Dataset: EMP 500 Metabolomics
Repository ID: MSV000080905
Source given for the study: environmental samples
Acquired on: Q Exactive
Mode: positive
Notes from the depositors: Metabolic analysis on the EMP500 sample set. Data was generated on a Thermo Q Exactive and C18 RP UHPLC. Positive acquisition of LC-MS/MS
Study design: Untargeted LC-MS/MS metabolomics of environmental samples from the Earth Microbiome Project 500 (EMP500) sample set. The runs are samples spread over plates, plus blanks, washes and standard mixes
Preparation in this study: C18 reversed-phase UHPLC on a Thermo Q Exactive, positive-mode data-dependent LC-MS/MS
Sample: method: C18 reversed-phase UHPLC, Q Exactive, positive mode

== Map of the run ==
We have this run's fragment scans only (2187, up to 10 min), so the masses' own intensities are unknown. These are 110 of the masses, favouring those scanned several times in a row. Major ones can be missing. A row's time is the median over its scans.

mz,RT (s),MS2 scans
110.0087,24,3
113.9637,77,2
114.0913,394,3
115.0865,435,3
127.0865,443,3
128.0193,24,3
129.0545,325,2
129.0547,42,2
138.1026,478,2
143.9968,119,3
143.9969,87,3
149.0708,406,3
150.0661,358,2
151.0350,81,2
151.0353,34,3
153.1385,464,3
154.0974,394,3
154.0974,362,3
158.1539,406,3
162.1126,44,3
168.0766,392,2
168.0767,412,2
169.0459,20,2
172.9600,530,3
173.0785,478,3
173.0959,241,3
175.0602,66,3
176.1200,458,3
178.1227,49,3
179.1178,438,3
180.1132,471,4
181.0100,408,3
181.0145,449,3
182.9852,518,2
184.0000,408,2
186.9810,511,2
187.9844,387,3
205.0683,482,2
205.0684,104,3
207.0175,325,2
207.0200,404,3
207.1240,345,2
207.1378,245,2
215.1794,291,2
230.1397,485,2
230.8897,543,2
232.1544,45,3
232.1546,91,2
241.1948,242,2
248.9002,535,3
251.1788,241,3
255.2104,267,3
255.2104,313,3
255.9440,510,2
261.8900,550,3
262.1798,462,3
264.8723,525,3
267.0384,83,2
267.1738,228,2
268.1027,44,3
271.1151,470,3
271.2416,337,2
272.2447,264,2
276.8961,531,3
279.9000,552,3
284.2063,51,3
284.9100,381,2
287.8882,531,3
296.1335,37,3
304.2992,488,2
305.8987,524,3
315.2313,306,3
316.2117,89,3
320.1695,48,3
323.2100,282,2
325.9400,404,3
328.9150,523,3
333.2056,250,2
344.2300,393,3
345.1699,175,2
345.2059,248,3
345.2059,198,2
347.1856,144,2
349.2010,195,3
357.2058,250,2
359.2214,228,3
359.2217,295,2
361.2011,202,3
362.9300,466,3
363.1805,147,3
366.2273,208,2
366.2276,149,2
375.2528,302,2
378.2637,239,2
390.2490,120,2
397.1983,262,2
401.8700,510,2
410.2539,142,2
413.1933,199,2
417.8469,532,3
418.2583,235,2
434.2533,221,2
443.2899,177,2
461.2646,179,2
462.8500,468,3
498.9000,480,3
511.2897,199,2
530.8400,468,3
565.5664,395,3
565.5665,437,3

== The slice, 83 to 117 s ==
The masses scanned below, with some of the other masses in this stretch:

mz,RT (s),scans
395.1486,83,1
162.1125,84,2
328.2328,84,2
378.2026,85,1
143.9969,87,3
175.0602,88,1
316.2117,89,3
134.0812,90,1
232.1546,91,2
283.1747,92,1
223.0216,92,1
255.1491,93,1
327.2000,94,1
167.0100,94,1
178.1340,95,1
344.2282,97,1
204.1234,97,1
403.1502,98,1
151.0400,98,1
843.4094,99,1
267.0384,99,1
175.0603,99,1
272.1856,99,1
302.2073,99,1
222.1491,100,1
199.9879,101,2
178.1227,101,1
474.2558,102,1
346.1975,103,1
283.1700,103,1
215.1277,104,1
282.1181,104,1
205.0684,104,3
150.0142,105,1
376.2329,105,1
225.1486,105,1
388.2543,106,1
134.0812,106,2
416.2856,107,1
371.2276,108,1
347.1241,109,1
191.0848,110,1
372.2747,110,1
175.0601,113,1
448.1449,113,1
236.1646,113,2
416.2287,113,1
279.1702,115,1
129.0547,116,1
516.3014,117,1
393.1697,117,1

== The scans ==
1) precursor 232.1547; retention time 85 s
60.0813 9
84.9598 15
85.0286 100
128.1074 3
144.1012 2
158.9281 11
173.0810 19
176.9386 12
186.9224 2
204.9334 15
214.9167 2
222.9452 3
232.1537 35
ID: [M+H]+ of CAR 4:0, C11H21NO4 (rule-based lipid annotation).
Peaks: 60.0813 C3H10N+; 85.0286 C4H5O2+; 173.0810 C8H13O4+ loss of C3H9N; 232.1537 precursor

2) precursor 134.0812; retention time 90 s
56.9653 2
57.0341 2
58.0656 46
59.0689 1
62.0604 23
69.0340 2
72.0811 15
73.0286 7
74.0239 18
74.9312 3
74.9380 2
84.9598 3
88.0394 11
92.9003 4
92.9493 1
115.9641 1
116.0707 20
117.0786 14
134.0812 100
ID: Ion formula C5H12NO3+; adduct and structure open.
Peaks: 57.0341 C3H5O+ loss of C2H7NO2; 58.0656 C3H8N+ loss of C2H4O3; 62.0604 C2H8NO+ loss of C3H4O2; 69.0340 C4H5O+; 72.0811 C4H10N+ loss of CH2O3; 73.0286 C3H5O2+ loss of C2H7NO; 74.0239 C2H4NO2+ loss of C3H8O; 88.0394 C3H6NO2+ loss of C2H6O; 116.0707 C5H10NO2+ loss of H2O; 134.0812 precursor

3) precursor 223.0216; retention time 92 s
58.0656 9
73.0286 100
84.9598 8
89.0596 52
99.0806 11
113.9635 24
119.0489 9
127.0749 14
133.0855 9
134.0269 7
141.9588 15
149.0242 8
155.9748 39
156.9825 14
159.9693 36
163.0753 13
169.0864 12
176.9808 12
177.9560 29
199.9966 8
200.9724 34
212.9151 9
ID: Precursor loses C2H6O to 176.9808. Fragments with one fitting formula: 73.0286 C3H5O2+.

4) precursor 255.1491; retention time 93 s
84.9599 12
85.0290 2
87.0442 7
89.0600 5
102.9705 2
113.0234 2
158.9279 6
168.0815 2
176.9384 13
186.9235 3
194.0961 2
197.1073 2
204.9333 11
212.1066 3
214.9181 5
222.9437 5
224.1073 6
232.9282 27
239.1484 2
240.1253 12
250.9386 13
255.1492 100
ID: Precursor loses CH5N to 224.1073. Fragments with one fitting formula: 89.0600 C4H9O2+. Possible markers: 89.0600 (polyethylene glycol unit).

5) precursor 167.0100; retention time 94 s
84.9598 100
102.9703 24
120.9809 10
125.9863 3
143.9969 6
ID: Reads as calcium adduct ion (CaC3H8N2O2Na+).

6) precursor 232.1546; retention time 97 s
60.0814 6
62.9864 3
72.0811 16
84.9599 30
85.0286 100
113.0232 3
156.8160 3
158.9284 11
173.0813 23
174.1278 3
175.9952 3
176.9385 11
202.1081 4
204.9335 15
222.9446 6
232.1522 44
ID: [M+H]+ of CAR 4:0, C11H21NO4 (rule-based lipid annotation).
Peaks: 60.0814 C3H10N+; 72.0811 C4H10N+; 85.0286 C4H5O2+; 173.0813 C8H13O4+ loss of C3H9N; 232.1522 precursor

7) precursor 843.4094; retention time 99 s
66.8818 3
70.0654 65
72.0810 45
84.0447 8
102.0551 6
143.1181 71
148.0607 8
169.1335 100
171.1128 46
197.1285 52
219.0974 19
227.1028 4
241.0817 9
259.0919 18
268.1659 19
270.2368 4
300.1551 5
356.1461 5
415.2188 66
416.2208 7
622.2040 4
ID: Fragments with one fitting formula: 143.1181 C7H15N2O+, 102.0551 C4H8NO2+, 84.0447 C4H6NO+, 72.0810 C4H10N+, 70.0654 C4H8N+. Possible markers: 70.0654 (proline immonium).

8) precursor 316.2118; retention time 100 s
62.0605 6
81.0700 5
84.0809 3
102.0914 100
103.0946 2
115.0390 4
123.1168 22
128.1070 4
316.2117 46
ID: Likely formula C16H29NO5 ([M+H]+, ion C16H30NO5+). Class: Fatty Acyls.
Possible structures for C16H29NO5 [M+H]+ (probability): 11% COC(=O)CCC(=O)OCCN1C(C)(C)CC(O)CC1(C)C; 3% CC1(C)CC(OC(=O)CCCC(=O)O)CC(C)(C)N1CCO (in silico); 3% COC(=O)CCC(=O)OC1CC(C)(C)N(CCO)C(C)(C)C1 (in silico); 83% other
Peaks: 62.0605 C2H8NO+; 81.0700 C6H9+; 102.0914 C5H12NO+; 123.1168 C9H15+; 316.2117 precursor

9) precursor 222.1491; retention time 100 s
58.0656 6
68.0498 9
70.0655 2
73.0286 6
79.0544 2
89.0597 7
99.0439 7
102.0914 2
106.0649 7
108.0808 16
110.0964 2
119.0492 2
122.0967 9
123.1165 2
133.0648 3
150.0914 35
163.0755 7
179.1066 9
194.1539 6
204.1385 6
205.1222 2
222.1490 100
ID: Ion formula probably C13H20NO2+.
Peaks: 58.0656 C3H8N+; 68.0498 C4H6N+; 70.0655 C4H8N+; 73.0286 C3H5O2+; 79.0544 C6H7+; 99.0439 C5H7O2+; 102.0914 C5H12NO+; 106.0649 C7H8N+; 108.0808 C7H10N+; 110.0964 C7H12N+; 119.0492 C8H7O+; 122.0967 C8H12N+; 123.1165 C9H15+ loss of C4H5NO2; 133.0648 C9H9O+ loss of C4H11NO; 150.0914 C9H12NO+ loss of C4H8O; 163.0755 C10H11O2+ loss of C3H9N; 179.1066 C11H15O2+ loss of C2H5N; 194.1539 C12H20NO+ loss of CO; 204.1385 C13H18NO+ loss of H2O; 205.1222 C13H17O2+ loss of NH3; 222.1490 precursor

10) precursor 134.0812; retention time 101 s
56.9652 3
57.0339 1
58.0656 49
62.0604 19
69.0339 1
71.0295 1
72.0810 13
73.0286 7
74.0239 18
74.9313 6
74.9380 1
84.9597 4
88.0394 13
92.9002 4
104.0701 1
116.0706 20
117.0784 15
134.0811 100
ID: Ion formula C5H12NO3+; adduct and structure open.
Peaks: 58.0656 C3H8N+ loss of C2H4O3; 62.0604 C2H8NO+ loss of C3H4O2; 72.0810 C4H10N+ loss of CH2O3; 73.0286 C3H5O2+ loss of C2H7NO; 74.0239 C2H4NO2+ loss of C3H8O; 88.0394 C3H6NO2+ loss of C2H6O; 116.0706 C5H10NO2+ loss of H2O; 134.0811 precursor

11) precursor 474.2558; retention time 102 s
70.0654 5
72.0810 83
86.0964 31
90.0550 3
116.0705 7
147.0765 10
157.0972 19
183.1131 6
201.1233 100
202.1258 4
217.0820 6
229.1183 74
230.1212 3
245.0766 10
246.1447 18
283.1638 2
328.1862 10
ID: Ion formula C20H36N5O8+; adduct and structure open. Class: Polypeptides.
Peaks: 70.0654 C4H8N+; 72.0810 C4H10N+; 86.0964 C5H12N+; 116.0705 C5H10NO2+; 147.0765 C5H11N2O3+; 157.0972 C7H13N2O2+; 183.1131 C9H15N2O2+; 201.1233 C9H17N2O3+; 217.0820 C8H13N2O5+; 229.1183 C10H17N2O4+; 245.0766 C9H13N2O6+; 246.1447 C10H20N3O4+; 328.1862 C15H26N3O5+

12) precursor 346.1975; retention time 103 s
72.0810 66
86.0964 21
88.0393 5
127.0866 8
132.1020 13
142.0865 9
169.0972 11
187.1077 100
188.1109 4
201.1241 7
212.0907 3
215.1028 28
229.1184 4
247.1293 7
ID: Likely formula C15H27N3O6 ([M+H]+, ion C15H28N3O6+). Class: Polypeptides.
Possible structures for C15H27N3O6 [M+H]+ (probability): 9% Val-Asp-Ile, CCC(C)C(NC(=O)C(CC(=O)O)NC(=O)C(N)C(C)C)C(=O)O; 7% Val-Asp-Leu, CC(C)CC(NC(=O)C(CC(=O)O)NC(=O)C(N)C(C)C)C(=O)O; 84% other
Peaks: 72.0810 C4H10N+; 86.0964 C5H12N+; 88.0393 C3H6NO2+; 127.0866 C6H11N2O+; 132.1020 C6H14NO2+; 142.0865 C7H12NO2+; 169.0972 C8H13N2O2+; 187.1077 C8H15N2O3+; 201.1241 C9H17N2O3+; 215.1028 C9H15N2O4+; 247.1293 C10H19N2O5+ loss of C5H9NO

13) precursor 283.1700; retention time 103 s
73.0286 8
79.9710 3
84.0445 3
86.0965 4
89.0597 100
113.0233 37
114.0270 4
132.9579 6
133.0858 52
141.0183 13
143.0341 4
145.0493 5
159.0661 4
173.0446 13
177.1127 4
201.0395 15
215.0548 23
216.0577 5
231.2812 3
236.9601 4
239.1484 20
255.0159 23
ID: Fragments with one fitting formula: 89.0597 C4H9O2+, 73.0286 C3H5O2+. Possible markers: 89.0597 (polyethylene glycol unit).

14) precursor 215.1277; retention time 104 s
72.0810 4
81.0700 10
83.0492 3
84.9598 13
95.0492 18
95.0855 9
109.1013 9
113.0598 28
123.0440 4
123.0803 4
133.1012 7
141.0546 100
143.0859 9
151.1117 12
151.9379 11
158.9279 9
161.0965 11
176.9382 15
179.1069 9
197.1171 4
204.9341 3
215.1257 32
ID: Likely formula C11H18O4 ([M+H]+, ion C11H19O4+).
Peaks: 81.0700 C6H9+; 95.0492 C6H7O+; 95.0855 C7H11+; 109.1013 C8H13+; 113.0598 C6H9O2+; 133.1012 C10H13+; 141.0546 C7H9O3+ loss of C4H10O; 143.0859 C11H11+; 151.1117 C10H15O+ loss of CH2O2 + H2O; 161.0965 C11H13O+ loss of 3 H2O; 179.1069 C11H15O2+ loss of 2 H2O; 215.1257 precursor

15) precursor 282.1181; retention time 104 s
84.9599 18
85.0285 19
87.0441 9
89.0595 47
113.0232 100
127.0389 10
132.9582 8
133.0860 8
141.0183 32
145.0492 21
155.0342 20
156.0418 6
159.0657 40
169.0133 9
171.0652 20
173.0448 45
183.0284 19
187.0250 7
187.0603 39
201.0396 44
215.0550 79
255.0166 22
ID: Likely formula C10H16O8 ([M+NH4]+, ion C10H20NO8+).
Peaks: 85.0285 C4H5O2+; 87.0441 C4H7O2+; 89.0595 C4H9O2+; 113.0232 C5H5O3+; 127.0389 C6H7O3+; 133.0860 C6H13O3+; 141.0183 C6H5O4+; 145.0492 C6H9O4+; 155.0342 C7H7O4+; 159.0657 C7H11O4+; 169.0133 C7H5O5+; 171.0652 C8H11O4+; 173.0448 C7H9O5+; 183.0284 C8H7O5+; 187.0603 C8H11O5+; 201.0396 C8H9O6+; 215.0550 C9H11O6+

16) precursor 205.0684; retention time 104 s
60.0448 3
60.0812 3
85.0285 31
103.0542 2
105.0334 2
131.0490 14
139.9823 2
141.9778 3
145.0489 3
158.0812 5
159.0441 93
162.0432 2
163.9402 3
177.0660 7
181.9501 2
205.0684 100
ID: Ion formula probably C6H14NaO6+. A better scan would help confirm this.

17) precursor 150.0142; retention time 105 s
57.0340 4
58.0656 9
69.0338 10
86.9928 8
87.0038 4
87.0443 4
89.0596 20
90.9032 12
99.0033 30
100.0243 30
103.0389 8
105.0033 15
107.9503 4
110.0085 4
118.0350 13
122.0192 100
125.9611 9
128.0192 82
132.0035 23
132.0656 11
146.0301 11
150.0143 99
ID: Precursor loses H2O to 132.0035, CO to 122.0192.

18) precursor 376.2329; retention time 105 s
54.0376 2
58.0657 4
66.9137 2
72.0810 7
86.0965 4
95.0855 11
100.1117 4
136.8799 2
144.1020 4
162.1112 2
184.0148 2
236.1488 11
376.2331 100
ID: Ion formula C18H34NO7+; adduct and structure open. A better scan would help confirm this.
Peaks: 58.0657 C3H8N+; 72.0810 C4H10N+; 86.0965 C5H12N+; 95.0855 C7H11+; 100.1117 C6H14N+; 144.1020 C7H14NO2+; 236.1488 C10H22NO5+; 376.2331 precursor

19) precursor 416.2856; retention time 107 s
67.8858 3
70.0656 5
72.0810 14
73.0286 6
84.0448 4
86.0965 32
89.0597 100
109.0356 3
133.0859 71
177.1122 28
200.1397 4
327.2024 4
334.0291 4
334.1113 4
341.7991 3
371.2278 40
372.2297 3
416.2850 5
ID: Ion formula probably C18H42NO9+. Class: Organooxygen compounds.
Peaks: 73.0286 C3H5O2+; 89.0597 C4H9O2+; 133.0859 C6H13O3+; 177.1122 C8H17O4+; 327.2024 C14H31O8+ loss of C4H11NO; 371.2278 C16H35O9+ loss of C2H7N; 416.2850 precursor

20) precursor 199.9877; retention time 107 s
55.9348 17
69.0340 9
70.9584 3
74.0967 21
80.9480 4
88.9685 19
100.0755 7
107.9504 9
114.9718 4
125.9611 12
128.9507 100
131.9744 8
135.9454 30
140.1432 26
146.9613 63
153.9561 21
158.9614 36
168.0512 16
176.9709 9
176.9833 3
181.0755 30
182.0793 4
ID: Likely inorganic or metal-containing ion.

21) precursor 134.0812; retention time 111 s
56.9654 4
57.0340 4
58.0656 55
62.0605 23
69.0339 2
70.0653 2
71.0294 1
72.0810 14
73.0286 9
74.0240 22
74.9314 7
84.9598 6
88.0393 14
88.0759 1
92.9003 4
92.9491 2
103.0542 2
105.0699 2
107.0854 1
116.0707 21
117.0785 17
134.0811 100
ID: Ion formula C5H12NO3+; adduct and structure open.
Peaks: 57.0340 C3H5O+ loss of C2H7NO2; 58.0656 C3H8N+ loss of C2H4O3; 62.0605 C2H8NO+ loss of C3H4O2; 72.0810 C4H10N+ loss of CH2O3; 73.0286 C3H5O2+ loss of C2H7NO; 74.0240 C2H4NO2+ loss of C3H8O; 88.0393 C3H6NO2+ loss of C2H6O; 116.0707 C5H10NO2+ loss of H2O; 134.0811 precursor

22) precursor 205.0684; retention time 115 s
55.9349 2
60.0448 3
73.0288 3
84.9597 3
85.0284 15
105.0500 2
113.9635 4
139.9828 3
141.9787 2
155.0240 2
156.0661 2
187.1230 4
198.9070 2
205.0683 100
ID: Ion formula probably C6H14NaO6+. A better scan would help confirm this.

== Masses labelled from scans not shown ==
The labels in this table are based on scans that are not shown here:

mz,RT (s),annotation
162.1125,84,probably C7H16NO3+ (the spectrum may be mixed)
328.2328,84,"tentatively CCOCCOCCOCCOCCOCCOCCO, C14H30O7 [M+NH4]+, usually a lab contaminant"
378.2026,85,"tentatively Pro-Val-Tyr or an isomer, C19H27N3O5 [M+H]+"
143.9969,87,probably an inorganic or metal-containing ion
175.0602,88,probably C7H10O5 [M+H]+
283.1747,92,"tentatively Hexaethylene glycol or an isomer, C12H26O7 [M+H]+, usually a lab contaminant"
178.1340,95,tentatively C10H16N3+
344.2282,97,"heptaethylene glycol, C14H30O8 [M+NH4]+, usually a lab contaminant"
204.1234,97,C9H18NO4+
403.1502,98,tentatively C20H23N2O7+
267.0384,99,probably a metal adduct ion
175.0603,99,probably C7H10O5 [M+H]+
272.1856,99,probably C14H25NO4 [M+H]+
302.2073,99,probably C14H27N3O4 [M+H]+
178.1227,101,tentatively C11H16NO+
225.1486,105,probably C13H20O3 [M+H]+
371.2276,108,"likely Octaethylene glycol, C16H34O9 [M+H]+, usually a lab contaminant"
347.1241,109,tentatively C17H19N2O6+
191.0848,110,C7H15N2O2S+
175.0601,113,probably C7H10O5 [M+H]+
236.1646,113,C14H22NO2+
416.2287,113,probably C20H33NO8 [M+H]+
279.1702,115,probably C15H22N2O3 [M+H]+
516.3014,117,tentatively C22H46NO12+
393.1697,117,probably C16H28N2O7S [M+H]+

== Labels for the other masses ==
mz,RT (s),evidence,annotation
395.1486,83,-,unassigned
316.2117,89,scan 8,probably C16H29NO5 [M+H]+
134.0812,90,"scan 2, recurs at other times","C5H12NO3+ (perhaps background, or a peak's tail)"
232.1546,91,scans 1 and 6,"CAR 4:0, C11H21NO4 [M+H]+"
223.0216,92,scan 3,unassigned
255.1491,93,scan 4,unassigned
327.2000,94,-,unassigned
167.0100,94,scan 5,probably a calcium adduct ion
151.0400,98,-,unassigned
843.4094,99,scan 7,unassigned
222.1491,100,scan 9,tentatively C13H20NO2+
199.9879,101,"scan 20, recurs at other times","probably an inorganic or metal-containing ion (perhaps background, or a peak's tail)"
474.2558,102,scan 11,C20H36N5O8+
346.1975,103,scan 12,probably C15H27N3O6 [M+H]+
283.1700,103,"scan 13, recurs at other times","unassigned (perhaps background, or a peak's tail)"
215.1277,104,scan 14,probably C11H18O4 [M+H]+
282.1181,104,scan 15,probably C10H16O8 [M+NH4]+
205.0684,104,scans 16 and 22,tentatively C6H14NaO6+
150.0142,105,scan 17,unassigned
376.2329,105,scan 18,probably C18H34NO7+
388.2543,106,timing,"probably [M+NH4]+ of the molecule that gives 371.2276 (likely Octaethylene glycol), usually a lab contaminant"
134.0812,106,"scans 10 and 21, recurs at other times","C5H12NO3+ (perhaps background, or a peak's tail)"
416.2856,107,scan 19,tentatively C18H42NO9+
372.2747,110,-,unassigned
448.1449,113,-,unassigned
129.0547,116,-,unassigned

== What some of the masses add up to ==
- At 108 s, 2 masses probably come from one molecule, likely Octaethylene glycol (C16H34O9), usually a lab contaminant: 371.2276 [M+H]+ and 388.2543 [M+NH4]+.